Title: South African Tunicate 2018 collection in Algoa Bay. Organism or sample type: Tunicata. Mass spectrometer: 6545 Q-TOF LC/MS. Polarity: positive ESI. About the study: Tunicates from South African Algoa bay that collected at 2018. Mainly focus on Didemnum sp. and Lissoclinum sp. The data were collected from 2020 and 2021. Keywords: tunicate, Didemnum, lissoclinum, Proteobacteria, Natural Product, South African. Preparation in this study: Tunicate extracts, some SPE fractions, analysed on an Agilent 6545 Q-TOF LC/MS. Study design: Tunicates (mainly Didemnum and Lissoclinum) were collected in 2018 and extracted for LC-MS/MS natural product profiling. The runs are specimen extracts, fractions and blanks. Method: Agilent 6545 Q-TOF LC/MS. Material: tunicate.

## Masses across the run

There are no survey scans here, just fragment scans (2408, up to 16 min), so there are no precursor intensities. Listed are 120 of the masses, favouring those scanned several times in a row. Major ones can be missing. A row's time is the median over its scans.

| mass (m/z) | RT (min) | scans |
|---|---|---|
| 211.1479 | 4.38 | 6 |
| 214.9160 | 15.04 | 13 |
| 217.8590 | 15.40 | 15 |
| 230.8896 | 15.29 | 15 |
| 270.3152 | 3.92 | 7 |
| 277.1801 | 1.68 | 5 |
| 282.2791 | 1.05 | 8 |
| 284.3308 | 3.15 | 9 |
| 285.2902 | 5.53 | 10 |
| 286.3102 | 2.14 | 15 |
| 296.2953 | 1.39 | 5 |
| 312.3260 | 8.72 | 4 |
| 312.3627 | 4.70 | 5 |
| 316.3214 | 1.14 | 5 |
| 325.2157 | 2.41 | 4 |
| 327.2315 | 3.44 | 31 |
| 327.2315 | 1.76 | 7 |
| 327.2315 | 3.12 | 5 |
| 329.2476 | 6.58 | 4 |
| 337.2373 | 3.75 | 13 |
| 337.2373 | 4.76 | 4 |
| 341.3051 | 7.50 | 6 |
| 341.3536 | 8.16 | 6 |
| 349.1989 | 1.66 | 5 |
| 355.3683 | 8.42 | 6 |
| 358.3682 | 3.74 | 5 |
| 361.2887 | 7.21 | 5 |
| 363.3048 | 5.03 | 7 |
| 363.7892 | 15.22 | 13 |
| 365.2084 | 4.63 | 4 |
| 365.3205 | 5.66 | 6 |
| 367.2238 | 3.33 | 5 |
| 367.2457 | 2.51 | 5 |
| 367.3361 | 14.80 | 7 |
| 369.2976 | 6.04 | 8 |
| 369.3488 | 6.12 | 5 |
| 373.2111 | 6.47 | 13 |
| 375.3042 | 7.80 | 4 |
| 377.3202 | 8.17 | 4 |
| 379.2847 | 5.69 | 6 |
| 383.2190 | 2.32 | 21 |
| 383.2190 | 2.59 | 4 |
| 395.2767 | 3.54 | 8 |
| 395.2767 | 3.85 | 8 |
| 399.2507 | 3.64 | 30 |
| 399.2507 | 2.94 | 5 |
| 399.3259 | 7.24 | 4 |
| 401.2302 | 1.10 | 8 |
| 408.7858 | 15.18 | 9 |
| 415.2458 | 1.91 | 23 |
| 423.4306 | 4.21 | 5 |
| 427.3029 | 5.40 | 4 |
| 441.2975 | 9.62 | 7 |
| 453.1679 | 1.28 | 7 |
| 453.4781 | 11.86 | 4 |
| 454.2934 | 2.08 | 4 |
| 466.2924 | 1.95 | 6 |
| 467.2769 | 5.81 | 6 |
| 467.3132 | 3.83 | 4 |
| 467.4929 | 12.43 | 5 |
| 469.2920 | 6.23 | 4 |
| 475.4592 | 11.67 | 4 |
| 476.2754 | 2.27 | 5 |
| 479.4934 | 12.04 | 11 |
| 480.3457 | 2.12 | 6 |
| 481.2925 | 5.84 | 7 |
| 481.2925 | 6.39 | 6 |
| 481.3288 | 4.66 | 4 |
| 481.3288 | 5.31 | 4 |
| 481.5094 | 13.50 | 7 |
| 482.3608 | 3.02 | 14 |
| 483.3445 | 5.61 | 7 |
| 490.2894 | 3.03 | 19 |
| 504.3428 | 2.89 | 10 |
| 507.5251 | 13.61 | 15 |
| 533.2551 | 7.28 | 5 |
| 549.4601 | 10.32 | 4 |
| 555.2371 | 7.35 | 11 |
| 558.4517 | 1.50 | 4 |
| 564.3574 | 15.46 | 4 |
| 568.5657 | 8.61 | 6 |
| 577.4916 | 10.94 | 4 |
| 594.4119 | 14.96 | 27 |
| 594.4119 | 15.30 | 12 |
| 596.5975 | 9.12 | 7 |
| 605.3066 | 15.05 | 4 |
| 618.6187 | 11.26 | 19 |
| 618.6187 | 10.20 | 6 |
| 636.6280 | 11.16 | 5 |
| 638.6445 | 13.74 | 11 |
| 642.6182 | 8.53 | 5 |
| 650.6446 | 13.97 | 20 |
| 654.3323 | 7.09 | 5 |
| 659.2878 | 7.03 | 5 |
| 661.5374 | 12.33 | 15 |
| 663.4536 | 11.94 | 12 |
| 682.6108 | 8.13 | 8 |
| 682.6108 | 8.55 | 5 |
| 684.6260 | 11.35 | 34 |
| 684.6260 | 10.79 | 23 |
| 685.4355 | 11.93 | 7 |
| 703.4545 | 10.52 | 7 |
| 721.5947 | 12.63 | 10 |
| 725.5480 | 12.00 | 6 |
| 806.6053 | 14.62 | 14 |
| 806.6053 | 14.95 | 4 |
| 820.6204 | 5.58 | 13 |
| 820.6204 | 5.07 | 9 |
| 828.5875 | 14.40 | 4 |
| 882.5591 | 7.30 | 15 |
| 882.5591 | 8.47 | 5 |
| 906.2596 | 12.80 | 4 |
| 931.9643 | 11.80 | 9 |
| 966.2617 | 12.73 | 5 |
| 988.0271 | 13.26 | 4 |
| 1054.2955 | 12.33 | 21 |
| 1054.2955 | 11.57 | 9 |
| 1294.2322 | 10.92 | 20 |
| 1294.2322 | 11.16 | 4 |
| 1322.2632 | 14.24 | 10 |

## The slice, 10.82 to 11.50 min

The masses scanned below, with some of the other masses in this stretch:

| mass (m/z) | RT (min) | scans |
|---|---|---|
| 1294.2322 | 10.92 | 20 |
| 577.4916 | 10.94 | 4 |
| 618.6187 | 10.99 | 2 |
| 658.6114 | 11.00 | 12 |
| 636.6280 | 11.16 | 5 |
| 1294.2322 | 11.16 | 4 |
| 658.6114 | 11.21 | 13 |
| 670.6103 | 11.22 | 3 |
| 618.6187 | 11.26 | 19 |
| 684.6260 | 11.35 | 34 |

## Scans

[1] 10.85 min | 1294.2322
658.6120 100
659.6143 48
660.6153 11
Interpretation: Ion formula probably C82H162N2NaO6+. Much of the strong signal is not assigned to this ion.

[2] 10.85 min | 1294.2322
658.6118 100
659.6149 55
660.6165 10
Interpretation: Ion formula probably C82H162N2NaO6+. Much of the strong signal is not assigned to this ion.

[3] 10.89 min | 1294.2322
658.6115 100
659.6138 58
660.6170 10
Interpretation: Ion formula probably C82H162N2NaO6+. Much of the strong signal is not assigned to this ion.

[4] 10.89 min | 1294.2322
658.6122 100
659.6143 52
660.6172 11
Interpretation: Ion formula probably C82H162N2NaO6+. Much of the strong signal is not assigned to this ion.

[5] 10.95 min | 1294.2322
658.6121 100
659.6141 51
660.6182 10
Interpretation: Ion formula probably C82H162N2NaO6+. Much of the strong signal is not assigned to this ion.

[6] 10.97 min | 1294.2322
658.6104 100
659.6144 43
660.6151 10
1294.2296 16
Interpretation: Ion formula probably C82H162N2NaO6+. Much of the strong signal is not assigned to this ion.

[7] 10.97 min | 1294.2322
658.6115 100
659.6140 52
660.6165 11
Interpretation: Ion formula probably C82H162N2NaO6+. Much of the strong signal is not assigned to this ion.

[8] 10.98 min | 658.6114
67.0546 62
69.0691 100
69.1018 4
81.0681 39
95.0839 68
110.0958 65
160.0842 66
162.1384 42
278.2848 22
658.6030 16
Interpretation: By mass alone: 110.0958 C7H12N+, 69.0691 C5H9+, 67.0546 C5H7+.

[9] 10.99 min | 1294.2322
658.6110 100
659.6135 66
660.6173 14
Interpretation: Ion formula probably C82H162N2NaO6+. Much of the strong signal is not assigned to this ion.

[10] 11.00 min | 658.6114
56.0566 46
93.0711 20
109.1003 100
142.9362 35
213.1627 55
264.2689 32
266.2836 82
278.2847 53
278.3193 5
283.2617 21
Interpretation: A weak lead: Cer 43:4;O2, C43H79NO3, [M+H]+. (p = 0.51).
Peaks:
109.1003 C8H13+
213.1627 C16H21+
264.2689 C18H34N+
266.2836 C18H36N+
278.2847 C19H36N+
283.2617 C18H35O2+

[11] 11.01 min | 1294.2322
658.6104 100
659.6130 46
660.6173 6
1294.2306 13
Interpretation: Ion formula probably C82H162N2NaO6+. Much of the strong signal is not assigned to this ion.

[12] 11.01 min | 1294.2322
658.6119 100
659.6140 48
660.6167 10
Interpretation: Ion formula probably C82H162N2NaO6+. Much of the strong signal is not assigned to this ion.

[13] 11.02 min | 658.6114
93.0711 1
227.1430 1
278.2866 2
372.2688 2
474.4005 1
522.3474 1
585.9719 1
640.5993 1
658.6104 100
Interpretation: Ion formula probably C43H80NO3+. A better scan would help confirm this.

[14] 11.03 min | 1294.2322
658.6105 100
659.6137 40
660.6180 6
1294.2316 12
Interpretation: Ion formula probably C82H162N2NaO6+. Much of the strong signal is not assigned to this ion.

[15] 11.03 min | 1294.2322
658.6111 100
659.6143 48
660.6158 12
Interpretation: Ion formula probably C82H162N2NaO6+. Much of the strong signal is not assigned to this ion.

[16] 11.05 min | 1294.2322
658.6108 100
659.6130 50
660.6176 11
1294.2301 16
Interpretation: Ion formula probably C82H162N2NaO6+. Much of the strong signal is not assigned to this ion.

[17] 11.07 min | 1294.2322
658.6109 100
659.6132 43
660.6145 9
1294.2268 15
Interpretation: Ion formula probably C82H162N2NaO6+. Much of the strong signal is not assigned to this ion.

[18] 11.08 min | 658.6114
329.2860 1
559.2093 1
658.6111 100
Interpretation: Ion formula probably C43H80NO3+. A better scan would help confirm this.

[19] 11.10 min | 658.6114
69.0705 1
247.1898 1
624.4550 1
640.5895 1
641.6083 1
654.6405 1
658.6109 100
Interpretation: Ion formula probably C43H80NO3+. A better scan would help confirm this.

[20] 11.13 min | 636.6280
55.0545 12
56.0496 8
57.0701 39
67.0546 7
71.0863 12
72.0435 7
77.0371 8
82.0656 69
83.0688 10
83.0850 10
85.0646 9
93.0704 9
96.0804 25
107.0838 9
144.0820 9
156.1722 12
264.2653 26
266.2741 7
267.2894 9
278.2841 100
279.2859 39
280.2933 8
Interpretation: Likely the lipid Cer 41:1;O2 (C41H81NO3, [M+H]+). (p = 0.74).
Peaks:
55.0545 C4H7+
56.0496 C3H6N+
57.0701 C4H9+
67.0546 C5H7+
71.0863 C5H11+
72.0435 C3H6NO+
82.0656 C5H8N+
83.0850 C6H11+
85.0646 C5H9O+
93.0704 C7H9+
96.0804 C6H10N+
278.2841 C19H36N+

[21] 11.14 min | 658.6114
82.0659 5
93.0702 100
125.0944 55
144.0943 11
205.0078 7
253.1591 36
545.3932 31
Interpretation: Ion formula probably C43H80NO3+. A better scan would help confirm this. (p = 0.73).
Peaks:
82.0659 C5H8N+
93.0702 C7H9+
253.1591 C18H21O+

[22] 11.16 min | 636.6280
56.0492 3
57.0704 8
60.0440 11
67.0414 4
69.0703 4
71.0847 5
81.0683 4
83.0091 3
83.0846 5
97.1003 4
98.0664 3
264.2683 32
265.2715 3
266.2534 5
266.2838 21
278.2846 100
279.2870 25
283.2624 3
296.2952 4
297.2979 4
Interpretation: Likely the lipid Cer 41:1;O2 (C41H81NO3, [M+H]+). (p = 0.83).
Peaks:
57.0704 C4H9+
60.0440 C2H6NO+
71.0847 C5H11+
83.0846 C6H11+
264.2683 C18H34N+
266.2838 C18H36N+
278.2846 C19H36N+
296.2952 C19H38NO+

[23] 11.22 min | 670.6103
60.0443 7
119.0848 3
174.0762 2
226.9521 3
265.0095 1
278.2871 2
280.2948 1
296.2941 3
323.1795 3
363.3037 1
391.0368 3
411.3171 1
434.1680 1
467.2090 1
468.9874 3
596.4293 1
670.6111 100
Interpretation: By mass alone: 119.0848 C9H11+, 60.0443 C2H6NO+.

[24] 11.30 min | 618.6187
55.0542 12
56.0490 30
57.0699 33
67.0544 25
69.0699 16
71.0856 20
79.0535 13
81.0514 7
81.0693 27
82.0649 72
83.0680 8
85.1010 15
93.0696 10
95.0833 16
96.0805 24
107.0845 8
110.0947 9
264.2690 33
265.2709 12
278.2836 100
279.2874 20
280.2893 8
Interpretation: Level 3: Cer 41:1;O2 | C41H81NO3 | [M+H-H2O]+. Sum composition; the individual chains are not resolved.
Peaks:
55.0542 C4H7+
56.0490 C3H6N+
57.0699 C4H9+
67.0544 C5H7+
69.0699 C5H9+
71.0856 C5H11+
79.0535 C6H7+
81.0693 C6H9+
82.0649 C5H8N+
85.1010 C6H13+
93.0696 C7H9+
96.0805 C6H10N+
107.0845 C8H11+
264.2690 C18H34N+
278.2836 C19H36N+

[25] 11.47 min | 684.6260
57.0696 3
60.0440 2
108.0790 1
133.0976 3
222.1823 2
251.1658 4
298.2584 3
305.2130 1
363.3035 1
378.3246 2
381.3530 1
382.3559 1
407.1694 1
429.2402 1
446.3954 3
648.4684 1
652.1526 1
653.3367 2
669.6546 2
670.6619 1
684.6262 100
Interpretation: By mass alone: 60.0440 C2H6NO+, 57.0696 C4H9+.

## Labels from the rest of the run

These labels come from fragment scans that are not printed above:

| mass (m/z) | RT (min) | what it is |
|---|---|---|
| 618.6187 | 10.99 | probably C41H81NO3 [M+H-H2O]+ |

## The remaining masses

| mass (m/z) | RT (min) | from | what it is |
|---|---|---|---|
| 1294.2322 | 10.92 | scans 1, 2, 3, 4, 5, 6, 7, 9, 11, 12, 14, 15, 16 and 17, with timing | probably [2M+Na]+ of the molecule that gives 618.6187 (C41H81NO3) |
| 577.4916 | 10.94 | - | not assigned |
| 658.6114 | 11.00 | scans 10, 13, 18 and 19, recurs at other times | tentatively Cer 43:4;O2, C43H79NO3 [M+H]+ (perhaps background, or a peak's tail) |
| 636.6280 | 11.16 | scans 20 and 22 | likely Cer 41:1;O2, C41H81NO3 [M+H]+ |
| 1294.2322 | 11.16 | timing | probably [2M+Na]+ of the molecule that gives 636.6280 (likely Cer 41:1;O2) |
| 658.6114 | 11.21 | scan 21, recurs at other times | tentatively C43H80NO3+ (perhaps background, or a peak's tail) |
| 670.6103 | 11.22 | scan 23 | not assigned |
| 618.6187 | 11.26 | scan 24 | Cer 41:1;O2, C41H81NO3 [M+H-H2O]+ |
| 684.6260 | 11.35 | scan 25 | not assigned |

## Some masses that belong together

- At 10.99 min, 2 masses probably come from one molecule, C41H81NO3: 618.6187 [M+H-H2O]+ and 1294.2322 [2M+Na]+.
- At 11.16 min, 2 masses probably come from one molecule, likely Cer 41:1;O2 (C41H81NO3): 636.6280 [M+H]+ and 1294.2322 [2M+Na]+.